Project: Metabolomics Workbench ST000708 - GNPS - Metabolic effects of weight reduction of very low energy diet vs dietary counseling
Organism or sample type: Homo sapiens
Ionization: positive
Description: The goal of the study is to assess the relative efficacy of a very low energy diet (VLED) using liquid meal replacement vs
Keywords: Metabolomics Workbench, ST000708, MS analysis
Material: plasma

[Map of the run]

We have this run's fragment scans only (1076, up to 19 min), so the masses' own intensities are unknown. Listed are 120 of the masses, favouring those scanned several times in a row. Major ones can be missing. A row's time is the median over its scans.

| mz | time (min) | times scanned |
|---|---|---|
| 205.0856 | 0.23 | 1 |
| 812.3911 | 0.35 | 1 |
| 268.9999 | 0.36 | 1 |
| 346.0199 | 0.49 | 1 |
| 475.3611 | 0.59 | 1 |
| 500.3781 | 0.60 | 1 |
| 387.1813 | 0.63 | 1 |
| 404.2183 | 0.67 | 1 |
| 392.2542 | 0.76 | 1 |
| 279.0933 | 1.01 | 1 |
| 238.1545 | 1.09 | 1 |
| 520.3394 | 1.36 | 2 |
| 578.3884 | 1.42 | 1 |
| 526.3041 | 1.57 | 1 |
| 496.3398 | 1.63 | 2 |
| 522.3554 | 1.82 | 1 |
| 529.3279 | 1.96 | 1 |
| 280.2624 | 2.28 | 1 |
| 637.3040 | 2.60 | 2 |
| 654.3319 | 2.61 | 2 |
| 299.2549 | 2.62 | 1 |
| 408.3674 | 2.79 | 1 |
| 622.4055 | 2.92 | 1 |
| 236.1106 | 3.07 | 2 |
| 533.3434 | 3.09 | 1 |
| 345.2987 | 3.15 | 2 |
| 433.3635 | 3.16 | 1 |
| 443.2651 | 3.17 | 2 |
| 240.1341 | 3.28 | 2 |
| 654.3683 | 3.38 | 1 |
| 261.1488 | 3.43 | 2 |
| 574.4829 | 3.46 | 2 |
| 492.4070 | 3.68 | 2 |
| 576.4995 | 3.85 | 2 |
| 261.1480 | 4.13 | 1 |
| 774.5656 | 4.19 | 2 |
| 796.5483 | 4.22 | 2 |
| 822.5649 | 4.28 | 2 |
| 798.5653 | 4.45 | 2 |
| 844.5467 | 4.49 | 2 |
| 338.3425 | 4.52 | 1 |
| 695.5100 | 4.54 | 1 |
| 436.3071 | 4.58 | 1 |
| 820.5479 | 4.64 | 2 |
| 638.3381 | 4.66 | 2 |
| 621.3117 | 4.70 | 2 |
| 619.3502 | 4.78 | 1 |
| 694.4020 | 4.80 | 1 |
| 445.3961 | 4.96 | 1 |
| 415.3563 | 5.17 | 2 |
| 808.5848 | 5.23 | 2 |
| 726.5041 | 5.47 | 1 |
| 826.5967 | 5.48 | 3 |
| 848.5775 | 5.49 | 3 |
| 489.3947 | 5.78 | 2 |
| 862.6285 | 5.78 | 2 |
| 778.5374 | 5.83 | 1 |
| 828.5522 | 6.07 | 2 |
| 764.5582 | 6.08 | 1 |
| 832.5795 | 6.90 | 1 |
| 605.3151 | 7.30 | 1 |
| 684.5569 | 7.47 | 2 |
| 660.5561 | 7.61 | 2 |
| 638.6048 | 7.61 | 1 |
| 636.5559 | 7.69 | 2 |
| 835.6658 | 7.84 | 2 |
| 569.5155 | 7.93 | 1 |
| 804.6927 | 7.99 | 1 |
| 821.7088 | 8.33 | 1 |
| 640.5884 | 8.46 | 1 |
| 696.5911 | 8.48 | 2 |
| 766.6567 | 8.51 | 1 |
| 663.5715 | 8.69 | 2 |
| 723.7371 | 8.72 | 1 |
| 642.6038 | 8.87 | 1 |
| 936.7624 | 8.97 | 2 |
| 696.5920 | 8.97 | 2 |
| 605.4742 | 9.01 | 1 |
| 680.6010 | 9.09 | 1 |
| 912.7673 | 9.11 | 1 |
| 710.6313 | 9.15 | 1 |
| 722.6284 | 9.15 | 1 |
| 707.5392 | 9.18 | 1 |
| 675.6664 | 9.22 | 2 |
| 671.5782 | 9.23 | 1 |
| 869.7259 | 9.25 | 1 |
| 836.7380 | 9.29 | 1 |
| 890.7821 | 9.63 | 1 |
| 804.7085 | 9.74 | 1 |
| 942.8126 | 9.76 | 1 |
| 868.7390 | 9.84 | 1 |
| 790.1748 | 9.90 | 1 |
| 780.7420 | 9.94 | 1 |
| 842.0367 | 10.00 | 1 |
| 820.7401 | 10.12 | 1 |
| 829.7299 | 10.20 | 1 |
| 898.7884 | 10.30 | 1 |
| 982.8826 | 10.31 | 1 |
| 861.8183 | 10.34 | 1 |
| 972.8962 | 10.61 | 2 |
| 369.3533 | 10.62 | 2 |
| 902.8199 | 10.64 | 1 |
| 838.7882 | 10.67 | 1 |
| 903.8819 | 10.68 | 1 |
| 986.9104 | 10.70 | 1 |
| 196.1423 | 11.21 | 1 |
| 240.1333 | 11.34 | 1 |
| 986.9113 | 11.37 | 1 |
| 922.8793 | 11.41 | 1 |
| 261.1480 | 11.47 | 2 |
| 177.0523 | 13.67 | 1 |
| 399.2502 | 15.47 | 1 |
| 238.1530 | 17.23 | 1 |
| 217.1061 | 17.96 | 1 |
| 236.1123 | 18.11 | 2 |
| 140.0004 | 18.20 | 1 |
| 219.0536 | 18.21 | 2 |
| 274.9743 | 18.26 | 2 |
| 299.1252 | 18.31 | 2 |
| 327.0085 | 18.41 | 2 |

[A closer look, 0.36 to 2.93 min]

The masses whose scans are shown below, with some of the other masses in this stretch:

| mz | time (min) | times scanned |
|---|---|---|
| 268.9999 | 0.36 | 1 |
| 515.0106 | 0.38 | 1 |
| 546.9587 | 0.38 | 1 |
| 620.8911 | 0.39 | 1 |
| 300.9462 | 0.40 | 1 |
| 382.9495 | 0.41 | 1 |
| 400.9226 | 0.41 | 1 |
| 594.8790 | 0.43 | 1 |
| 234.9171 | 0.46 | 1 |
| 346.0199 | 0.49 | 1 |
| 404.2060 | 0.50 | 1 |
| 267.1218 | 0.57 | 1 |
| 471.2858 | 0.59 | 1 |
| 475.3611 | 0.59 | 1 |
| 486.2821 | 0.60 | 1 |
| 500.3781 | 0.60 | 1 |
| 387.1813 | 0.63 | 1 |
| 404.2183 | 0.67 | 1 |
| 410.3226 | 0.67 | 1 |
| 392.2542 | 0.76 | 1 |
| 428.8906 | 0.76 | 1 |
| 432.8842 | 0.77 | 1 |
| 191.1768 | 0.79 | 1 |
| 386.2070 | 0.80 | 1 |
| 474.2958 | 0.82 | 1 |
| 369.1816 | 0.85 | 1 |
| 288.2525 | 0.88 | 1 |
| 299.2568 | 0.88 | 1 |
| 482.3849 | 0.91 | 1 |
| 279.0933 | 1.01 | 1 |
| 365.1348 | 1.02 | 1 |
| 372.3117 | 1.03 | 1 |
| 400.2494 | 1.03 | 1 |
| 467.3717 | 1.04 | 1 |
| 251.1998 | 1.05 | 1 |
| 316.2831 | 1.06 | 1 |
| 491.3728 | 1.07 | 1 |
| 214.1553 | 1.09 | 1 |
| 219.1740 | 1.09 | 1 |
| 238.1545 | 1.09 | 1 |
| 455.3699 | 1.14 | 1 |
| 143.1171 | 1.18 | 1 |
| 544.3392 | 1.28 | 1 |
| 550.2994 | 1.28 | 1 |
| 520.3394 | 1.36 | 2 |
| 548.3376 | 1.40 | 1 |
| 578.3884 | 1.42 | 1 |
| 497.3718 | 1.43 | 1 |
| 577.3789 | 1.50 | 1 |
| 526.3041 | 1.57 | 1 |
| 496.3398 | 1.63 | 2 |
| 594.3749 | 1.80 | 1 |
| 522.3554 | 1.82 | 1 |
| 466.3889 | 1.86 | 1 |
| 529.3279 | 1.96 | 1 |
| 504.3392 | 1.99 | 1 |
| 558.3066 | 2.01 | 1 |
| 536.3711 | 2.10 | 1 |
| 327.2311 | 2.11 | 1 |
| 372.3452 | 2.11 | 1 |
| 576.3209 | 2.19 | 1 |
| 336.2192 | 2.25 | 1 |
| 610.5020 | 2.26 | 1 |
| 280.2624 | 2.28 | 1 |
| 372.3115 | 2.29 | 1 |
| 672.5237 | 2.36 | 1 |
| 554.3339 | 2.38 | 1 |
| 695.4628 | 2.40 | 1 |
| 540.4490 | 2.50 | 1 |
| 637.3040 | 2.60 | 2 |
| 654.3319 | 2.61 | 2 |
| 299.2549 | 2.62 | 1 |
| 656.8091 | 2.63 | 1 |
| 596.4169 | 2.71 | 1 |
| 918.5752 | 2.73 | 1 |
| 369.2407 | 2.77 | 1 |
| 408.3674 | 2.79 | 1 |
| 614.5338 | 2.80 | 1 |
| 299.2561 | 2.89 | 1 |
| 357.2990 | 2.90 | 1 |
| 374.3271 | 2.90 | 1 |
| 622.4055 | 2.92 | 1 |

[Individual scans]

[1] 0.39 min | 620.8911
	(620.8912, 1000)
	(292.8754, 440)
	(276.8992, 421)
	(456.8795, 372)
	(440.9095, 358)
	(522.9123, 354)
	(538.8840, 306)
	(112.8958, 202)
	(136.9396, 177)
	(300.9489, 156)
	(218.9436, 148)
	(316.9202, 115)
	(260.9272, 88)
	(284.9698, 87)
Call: Reads as inorganic or metal-containing ion.

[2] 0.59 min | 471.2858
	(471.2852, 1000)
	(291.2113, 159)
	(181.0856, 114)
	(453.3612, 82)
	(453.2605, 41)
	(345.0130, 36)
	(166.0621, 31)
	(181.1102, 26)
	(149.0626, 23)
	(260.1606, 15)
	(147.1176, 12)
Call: Best ion formula, uncertain: C27H39N2O5+. Class: Benzene and substituted derivatives.
Fragment ions: 147.1176 C11H15+; 166.0621 C9H10O3+•; 181.0856 C10H13O3+; 181.1102 C10H15NO2+•; 291.2113 C22H27+ (loss of C5H12N2O5); 471.2852 precursor

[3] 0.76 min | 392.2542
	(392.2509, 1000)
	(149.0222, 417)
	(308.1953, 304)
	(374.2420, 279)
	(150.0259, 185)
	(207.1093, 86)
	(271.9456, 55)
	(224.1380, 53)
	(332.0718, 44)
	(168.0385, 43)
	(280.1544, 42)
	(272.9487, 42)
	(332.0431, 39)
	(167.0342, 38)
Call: Likely formula C21H33N3O4 ([M+H]+, ion C21H34N3O4+). Class: Benzene and substituted derivatives.
Chance of each structure for C21H33N3O4 [M+H]+: 12% CC(C)(C)C(=O)Nc1cc(NC(=O)C(C)(C)C)c(O)c(NC(=O)C(C)(C)C)c1 (in silico); 88% none of these
Fragment ions: 149.0222 C8H5O3+; 167.0342 C8H7O4+; 168.0385 C6H6N3O3+; 224.1380 C11H18N3O2+ (loss of C10H16O2); 280.1544 C15H22NO4+ (loss of C6H12N2); 308.1953 C16H26N3O3+ (loss of C5H8O); 374.2420 C21H32N3O3+ (loss of H2O); 392.2509 precursor

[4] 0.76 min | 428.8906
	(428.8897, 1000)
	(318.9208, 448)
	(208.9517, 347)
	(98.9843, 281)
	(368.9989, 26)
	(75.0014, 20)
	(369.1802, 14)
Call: Likely formula C9H15Cl6O4P ([M+H]+, ion C9H16Cl6O4P+). Class: Organic phosphoric acids and derivatives.
Chance of each structure for C9H15Cl6O4P [M+H]+: 11% Tris(1,3-dichloro-2-propyl) phosphate, O=P(OC(CCl)CCl)(OC(CCl)CCl)OC(CCl)CCl; 89% none of these
Fragment ions: 208.9517 C3H8Cl2O4P+; 428.8897 precursor

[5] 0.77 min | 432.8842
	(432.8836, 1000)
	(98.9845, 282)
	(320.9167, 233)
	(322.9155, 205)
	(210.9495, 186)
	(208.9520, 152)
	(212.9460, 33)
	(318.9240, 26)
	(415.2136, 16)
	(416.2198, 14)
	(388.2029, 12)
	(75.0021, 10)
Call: Reads as inorganic or metal-containing ion.

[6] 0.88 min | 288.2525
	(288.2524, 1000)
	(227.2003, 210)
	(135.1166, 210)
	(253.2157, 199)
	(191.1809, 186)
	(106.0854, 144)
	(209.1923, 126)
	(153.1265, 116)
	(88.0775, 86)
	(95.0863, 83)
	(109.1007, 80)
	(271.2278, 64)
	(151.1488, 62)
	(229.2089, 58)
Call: Composition C16H34NO3+; not identified further.
Fragment ions: 95.0863 C7H11+; 109.1007 C8H13+; 135.1166 C10H15+; 151.1488 C11H19+; 153.1265 C10H17O+; 227.2003 C14H27O2+ (loss of C2H7NO); 253.2157 C16H29O2+ (loss of H2O + NH3); 271.2278 C16H31O3+ (loss of NH3); 288.2524 precursor

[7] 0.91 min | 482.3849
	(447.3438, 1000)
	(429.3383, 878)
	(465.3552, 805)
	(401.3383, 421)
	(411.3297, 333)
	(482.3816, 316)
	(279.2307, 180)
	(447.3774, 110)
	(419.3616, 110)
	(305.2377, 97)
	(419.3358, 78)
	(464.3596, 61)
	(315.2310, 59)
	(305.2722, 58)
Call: Composition C28H52NO5+; not identified further.
Fragment ions: 279.2307 C18H31O2+; 401.3383 C27H45O2+; 429.3383 C28H45O3+ (loss of 2 H2O + NH3); 447.3438 C28H47O4+ (loss of H2O + NH3); 465.3552 C28H49O5+ (loss of NH3); 482.3816 precursor

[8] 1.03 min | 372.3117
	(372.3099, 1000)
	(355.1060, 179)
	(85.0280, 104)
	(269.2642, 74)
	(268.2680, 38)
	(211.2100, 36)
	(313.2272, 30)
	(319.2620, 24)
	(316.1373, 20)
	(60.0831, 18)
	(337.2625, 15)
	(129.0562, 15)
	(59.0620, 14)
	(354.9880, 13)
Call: Best ion formula, uncertain: C21H42NO4+.

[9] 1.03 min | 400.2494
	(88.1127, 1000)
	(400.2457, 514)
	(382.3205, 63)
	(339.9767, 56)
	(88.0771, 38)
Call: Low-mass fragments fit 88.1127 C5H14N+. Candidate ion formulas, none certain: C24H34NO4+ 0.24.

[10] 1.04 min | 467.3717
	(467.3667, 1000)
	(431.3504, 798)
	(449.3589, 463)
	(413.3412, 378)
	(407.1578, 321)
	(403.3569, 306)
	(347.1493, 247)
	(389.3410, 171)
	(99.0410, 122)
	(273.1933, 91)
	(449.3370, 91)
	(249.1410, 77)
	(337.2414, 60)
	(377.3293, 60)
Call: Losses from the precursor: H2O to 449.3589, 2 H2O to 431.3504. Candidate ion formulas, none certain: C28H51O5+ 0.90. Assuming C28H51O5+: fragment formulas: 449.3589 C28H49O4+, 431.3504 C28H47O3+, 413.3412 C28H45O2+, 403.3569 C27H47O2+, 389.3410 C26H45O2+.

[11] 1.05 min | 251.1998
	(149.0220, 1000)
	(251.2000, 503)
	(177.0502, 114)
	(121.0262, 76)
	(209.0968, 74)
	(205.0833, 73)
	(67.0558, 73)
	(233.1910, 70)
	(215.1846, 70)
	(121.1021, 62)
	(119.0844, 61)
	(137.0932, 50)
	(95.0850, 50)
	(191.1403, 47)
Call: Best ion formula, uncertain: C16H27O2+. The call may need more than this one scan. Much of the strong signal is not assigned to this ion.

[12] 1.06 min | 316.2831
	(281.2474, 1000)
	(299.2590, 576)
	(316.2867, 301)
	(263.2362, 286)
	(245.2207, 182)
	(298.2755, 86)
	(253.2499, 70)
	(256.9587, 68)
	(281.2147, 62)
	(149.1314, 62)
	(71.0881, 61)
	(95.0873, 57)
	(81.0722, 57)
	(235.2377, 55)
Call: Best ion formula, uncertain: C18H38NO3+. This scan alone may not settle the call.
Chance of each structure for C18H34O3 [M+NH4]+: 42% FA 18:1+1O, CCCCCCCCC1OC1CCCCCCCC(=O)O; 3% 14-(3-ethyloxiran-2-yl)tetradecanoic acid, CCC1OC1CCCCCCCCCCCCCC(=O)O; 55% none of these
Fragment ions: 149.1314 C11H17+; 253.2499 C17H33O+ (loss of CH5NO2); 263.2362 C18H31O+ (loss of 2 H2O + NH3); 281.2474 C18H33O2+ (loss of H2O + NH3); 299.2590 C18H35O3+ (loss of NH3); 316.2867 precursor

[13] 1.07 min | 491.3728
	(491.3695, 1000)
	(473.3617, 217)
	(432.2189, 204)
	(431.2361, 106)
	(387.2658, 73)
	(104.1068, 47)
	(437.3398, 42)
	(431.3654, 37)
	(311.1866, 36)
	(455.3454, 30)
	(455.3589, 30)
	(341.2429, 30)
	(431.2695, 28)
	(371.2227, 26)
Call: Best ion formula, uncertain: C30H51O5+.

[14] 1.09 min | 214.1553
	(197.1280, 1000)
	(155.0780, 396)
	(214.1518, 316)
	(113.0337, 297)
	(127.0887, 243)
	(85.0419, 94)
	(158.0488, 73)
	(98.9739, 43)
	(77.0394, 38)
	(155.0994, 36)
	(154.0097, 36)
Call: Likely formula C10H19N3O2 ([M+H]+, ion C10H20N3O2+). This scan alone may not settle the call.
Fragment ions: 113.0337 C4H5N2O2+ (loss of C6H15N); 197.1280 C10H17N2O2+ (loss of NH3); 214.1518 precursor

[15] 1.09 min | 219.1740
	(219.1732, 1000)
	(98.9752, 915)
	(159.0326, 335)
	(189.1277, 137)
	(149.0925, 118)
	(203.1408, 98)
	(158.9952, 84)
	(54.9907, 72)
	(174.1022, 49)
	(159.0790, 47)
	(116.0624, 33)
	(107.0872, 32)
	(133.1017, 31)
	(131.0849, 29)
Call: Best ion formula, uncertain: C15H23O+. The call may need more than this one scan. Much of the strong signal is not assigned to this ion.

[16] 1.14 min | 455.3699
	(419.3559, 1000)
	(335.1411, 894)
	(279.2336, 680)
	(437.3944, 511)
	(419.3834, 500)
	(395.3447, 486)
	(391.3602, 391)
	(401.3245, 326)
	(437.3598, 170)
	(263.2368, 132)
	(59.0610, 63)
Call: Losses from the precursor: H2O to 437.3598, C2H4O2 to 395.3447. Low-mass fragments fit 59.0610 C2H7N2+.

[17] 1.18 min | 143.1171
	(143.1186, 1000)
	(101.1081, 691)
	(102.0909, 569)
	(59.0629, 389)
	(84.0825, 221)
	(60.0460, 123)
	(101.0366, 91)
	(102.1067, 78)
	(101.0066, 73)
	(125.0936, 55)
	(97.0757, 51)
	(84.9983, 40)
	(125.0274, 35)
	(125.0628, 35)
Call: Composition C7H15N2O+; not identified further.
Fragment ions: 97.0757 C5H9N2+ (loss of C2H6O); 101.1081 C5H13N2+ (loss of C2H2O); 102.0909 C5H12NO+ (loss of C2H3N); 143.1186 precursor

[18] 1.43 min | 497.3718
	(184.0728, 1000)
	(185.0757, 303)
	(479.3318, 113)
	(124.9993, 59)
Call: Candidate ion formulas, none certain: C24H54N2O6P+ 0.17.

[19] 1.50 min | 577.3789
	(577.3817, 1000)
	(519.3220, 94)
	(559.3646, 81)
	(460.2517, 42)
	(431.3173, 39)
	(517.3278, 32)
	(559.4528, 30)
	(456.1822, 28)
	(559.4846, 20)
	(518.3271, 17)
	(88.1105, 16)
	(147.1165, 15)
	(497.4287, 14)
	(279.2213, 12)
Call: Losses from the precursor: H2O to 559.3646, C6H10O4 to 431.3173. Low-mass fragments fit 147.1165 C11H15+.

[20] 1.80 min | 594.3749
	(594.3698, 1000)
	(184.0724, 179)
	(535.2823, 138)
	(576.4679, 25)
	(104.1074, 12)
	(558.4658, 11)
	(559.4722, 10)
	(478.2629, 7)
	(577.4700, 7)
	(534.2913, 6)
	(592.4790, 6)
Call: Best ion formula, uncertain: C29H57NO9P+. This scan alone may not settle the call.
Fragment ions: 104.1074 C5H14NO+; 184.0724 C5H15NO4P+; 594.3698 precursor

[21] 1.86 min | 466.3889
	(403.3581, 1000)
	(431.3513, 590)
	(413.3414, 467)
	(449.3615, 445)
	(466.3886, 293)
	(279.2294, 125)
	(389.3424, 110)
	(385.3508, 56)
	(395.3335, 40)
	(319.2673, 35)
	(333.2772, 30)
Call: Composition C28H52NO4+; not identified further.
Fragment ions: 279.2294 C18H31O2+ (loss of C10H21NO2); 389.3424 C26H45O2+ (loss of C2H7NO2); 403.3581 C27H47O2+ (loss of CH5NO2); 413.3414 C28H45O2+ (loss of 2 H2O + NH3); 431.3513 C28H47O3+ (loss of H2O + NH3); 449.3615 C28H49O4+ (loss of NH3); 466.3886 precursor

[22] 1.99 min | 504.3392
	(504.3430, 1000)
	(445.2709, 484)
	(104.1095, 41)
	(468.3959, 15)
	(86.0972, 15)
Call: A weak lead: LPC O-16:0, C24H52NO6P, [M+Na]+.
Fragment ions: 445.2709 C21H43NaO6P+ (loss of C3H9N); 504.3430 precursor

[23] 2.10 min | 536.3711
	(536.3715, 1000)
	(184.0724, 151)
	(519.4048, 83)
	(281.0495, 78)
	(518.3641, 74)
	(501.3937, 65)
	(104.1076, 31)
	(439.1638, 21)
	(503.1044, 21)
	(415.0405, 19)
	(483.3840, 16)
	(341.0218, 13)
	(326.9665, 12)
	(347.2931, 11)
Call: [M+H]+ of LPC 19:1, C27H54NO7P (rule-based lipid annotation).
Fragment ions: 104.1076 C5H14NO+; 184.0724 C5H15NO4P+; 536.3715 precursor

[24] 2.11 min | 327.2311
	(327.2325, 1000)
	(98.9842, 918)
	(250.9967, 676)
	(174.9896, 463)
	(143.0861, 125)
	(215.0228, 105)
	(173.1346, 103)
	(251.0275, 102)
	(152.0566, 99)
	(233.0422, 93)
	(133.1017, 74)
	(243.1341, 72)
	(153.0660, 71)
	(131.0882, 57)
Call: Low-mass fragments fit 143.0861 C11H11+, 133.1017 C10H13+.

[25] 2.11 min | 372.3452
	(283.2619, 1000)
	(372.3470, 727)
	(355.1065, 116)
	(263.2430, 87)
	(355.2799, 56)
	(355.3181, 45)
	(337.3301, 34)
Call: Composition C22H46NO3+; not identified further.
Fragment ions: 283.2619 C18H35O2+ (loss of C4H11NO); 355.3181 C22H43O3+ (loss of NH3); 372.3470 precursor

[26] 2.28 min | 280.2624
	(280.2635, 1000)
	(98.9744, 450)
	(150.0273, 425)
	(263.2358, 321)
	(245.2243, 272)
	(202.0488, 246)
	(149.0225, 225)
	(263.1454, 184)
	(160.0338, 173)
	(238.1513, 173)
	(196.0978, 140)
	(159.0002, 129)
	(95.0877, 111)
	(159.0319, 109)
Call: Best ion formula, uncertain: C18H34NO+.

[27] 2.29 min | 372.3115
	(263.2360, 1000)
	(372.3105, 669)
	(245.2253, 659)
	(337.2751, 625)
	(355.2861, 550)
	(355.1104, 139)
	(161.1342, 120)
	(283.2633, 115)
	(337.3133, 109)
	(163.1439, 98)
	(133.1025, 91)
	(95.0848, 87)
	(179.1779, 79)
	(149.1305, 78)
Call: [M+NH4]+ of MG 18:2, C21H38O4.
Fragment ions: 95.0848 C7H11+; 179.1779 C13H23+ (loss of C8H19NO4); 245.2253 C18H29+; 263.2360 C18H31O+; 283.2633 C18H35O2+ (loss of C3H7NO2); 337.2751 C21H37O3+ (loss of H2O + NH3); 372.3105 precursor

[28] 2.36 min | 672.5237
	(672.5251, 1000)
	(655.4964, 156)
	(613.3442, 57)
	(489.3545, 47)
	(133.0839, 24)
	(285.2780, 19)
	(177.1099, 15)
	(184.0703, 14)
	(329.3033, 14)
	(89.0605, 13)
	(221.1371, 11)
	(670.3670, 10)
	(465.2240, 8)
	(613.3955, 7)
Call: Tentatively CCCCCCCCCCCCCCOCCOCCOCCOCCOCCOCCOCCOCCOCCOCCO or a related isomer (C34H70O11, [M+NH4]+). Class: Organooxygen compounds.
Fragment ions: 89.0605 C4H9O2+; 221.1371 C10H21O5+; 285.2780 C18H37O2+; 329.3033 C20H41O3+; 655.4964 C34H71O11+ (loss of NH3); 672.5251 precursor

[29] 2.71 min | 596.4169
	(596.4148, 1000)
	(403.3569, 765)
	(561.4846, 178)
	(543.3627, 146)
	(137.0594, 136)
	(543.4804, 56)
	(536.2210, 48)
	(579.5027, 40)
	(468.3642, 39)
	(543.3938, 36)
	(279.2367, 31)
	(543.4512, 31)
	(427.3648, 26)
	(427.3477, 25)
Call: Likely formula C33H54O8 ([M+NH4]+, ion C33H58NO8+).
Fragment ions: 137.0594 C8H9O2+; 403.3569 C27H47O2+ (loss of C6H11NO6); 468.3642 C27H50NO5+ (loss of C6H8O3); 543.3627 C33H51O6+ (loss of 2 H2O + NH3); 596.4148 precursor

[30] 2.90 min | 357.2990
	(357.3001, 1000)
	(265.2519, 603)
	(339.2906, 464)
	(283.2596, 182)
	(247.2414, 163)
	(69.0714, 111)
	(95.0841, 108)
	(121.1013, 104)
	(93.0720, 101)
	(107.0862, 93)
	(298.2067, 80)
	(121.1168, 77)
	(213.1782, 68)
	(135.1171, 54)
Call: Likely formula C21H40O4 ([M+H]+, ion C21H41O4+). Class: Glycerolipids.
Fragment ions: 95.0841 C7H11+; 107.0862 C8H11+; 121.1013 C9H13+; 135.1171 C10H15+; 247.2414 C18H31+; 265.2519 C18H33O+ (loss of C3H8O3); 339.2906 C21H39O3+ (loss of H2O); 357.3001 precursor

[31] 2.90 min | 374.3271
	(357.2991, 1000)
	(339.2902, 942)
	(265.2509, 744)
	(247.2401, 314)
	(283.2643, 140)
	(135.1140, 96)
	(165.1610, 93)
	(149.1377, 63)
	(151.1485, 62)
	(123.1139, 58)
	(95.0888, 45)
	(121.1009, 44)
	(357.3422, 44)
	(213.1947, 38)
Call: Elutes with scan 30, and together they fit one molecule, C21H40O4, as [M+H]+ there and [M+NH4]+ here. Probably MG 18:1, C21H40O4, as [M+NH4]+.
Fragment ions: 121.1009 C9H13+; 151.1485 C11H19+; 247.2401 C18H31+; 265.2509 C18H33O+; 283.2643 C18H35O2+ (loss of C3H9NO2); 339.2902 C21H39O3+ (loss of H2O + NH3); 357.2991 C21H41O4+ (loss of NH3)

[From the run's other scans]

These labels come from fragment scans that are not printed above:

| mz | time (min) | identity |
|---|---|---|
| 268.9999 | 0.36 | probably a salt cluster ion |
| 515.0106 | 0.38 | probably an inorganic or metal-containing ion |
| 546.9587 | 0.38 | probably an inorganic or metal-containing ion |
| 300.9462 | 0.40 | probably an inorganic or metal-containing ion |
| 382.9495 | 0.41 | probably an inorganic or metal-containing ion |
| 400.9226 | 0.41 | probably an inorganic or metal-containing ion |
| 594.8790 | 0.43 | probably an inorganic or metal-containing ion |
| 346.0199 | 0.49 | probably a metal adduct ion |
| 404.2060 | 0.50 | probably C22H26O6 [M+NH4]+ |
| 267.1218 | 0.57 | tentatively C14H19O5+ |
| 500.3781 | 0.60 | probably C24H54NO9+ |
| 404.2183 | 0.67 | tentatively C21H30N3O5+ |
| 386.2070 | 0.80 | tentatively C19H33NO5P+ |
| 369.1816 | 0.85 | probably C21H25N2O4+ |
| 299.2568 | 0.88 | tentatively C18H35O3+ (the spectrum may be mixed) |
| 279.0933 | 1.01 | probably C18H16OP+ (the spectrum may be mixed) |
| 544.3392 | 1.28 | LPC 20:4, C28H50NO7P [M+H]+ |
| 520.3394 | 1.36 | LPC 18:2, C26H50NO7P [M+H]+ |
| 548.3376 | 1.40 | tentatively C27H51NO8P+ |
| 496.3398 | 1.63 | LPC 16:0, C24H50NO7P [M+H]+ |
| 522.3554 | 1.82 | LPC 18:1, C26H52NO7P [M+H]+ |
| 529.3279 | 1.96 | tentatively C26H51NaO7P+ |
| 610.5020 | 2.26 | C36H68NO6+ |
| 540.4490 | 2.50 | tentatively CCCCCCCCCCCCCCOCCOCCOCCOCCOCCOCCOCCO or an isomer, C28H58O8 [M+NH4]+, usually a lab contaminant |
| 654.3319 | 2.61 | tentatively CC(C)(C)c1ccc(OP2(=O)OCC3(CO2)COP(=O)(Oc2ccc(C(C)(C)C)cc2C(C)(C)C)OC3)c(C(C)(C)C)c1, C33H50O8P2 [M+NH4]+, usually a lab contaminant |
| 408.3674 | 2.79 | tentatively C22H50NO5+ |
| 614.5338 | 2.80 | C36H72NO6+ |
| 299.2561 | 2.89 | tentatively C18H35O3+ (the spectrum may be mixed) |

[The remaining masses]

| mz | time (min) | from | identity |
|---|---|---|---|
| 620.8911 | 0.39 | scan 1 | probably an inorganic or metal-containing ion |
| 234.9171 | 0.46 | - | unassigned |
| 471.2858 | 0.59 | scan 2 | tentatively C27H39N2O5+ |
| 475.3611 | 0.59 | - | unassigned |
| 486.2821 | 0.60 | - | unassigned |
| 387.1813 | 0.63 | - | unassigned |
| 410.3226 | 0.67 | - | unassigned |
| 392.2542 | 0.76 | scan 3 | probably C21H33N3O4 [M+H]+ |
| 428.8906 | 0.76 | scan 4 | probably C9H15Cl6O4P [M+H]+ |
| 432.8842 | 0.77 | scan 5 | probably an inorganic or metal-containing ion |
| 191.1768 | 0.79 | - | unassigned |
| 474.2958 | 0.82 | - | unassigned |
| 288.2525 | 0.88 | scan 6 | C16H34NO3+ |
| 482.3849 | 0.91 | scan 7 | C28H52NO5+ |
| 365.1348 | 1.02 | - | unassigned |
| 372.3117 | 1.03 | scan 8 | tentatively C21H42NO4+ |
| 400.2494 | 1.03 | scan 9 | unassigned |
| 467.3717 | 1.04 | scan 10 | unassigned |
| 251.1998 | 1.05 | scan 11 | tentatively C16H27O2+ (the spectrum may be mixed) |
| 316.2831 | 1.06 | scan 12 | tentatively C18H38NO3+ |
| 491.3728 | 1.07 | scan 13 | tentatively C30H51O5+ |
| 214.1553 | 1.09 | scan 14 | probably C10H19N3O2 [M+H]+ |
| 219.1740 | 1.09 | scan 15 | tentatively C15H23O+ (the spectrum may be mixed) |
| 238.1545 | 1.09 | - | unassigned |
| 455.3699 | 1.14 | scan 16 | unassigned |
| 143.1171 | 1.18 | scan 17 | C7H15N2O+ |
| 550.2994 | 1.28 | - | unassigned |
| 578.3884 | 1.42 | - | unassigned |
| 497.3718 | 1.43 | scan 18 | unassigned |
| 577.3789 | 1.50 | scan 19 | unassigned |
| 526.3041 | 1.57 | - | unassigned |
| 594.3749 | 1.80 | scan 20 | tentatively C29H57NO9P+ |
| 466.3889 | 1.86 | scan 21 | C28H52NO4+ |
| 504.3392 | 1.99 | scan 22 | tentatively LPC O-16:0, C24H52NO6P [M+Na]+ |
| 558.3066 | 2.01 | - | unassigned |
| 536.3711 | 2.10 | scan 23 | LPC 19:1, C27H54NO7P [M+H]+ |
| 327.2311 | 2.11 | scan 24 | unassigned |
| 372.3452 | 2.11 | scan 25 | C22H46NO3+ |
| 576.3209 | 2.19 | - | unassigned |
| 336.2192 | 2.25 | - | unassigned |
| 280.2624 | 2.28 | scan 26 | tentatively C18H34NO+ |
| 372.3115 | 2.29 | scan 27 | MG 18:2, C21H38O4 [M+NH4]+ |
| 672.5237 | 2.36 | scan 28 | tentatively CCCCCCCCCCCCCCOCCOCCOCCOCCOCCOCCOCCOCCOCCOCCO or an isomer, C34H70O11 [M+NH4]+, usually a lab contaminant |
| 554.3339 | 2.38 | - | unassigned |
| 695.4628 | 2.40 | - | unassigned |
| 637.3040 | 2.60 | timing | probably [M+H]+ of the molecule that gives 654.3319 (C33H50O8P2), usually a lab contaminant |
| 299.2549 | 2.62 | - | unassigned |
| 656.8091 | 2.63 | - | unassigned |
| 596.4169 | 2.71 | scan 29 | probably C33H54O8 [M+NH4]+ |
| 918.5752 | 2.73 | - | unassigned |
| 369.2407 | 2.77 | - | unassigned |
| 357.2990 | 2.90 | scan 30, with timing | probably [M+H]+ of the molecule that gives 374.3271 (likely MG 18:1) |
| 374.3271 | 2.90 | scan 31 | likely MG 18:1, C21H40O4 [M+NH4]+ |
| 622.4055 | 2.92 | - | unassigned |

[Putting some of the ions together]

- At 2.61 min, 2 masses probably come from one molecule, tentatively CC(C)(C)c1ccc(OP2(=O)OCC3(CO2)COP(=O)(Oc2ccc(C(C)(C)C)cc2C(C)(C)C)OC3)c(C(C)(C)C)c1 (C33H50O8P2), usually a lab contaminant: 654.3319 [M+NH4]+ and 637.3040 [M+H]+.
- At 2.90 min, 2 masses probably come from one molecule, likely MG 18:1 (C21H40O4): 374.3271 [M+NH4]+ and 357.2990 [M+H]+.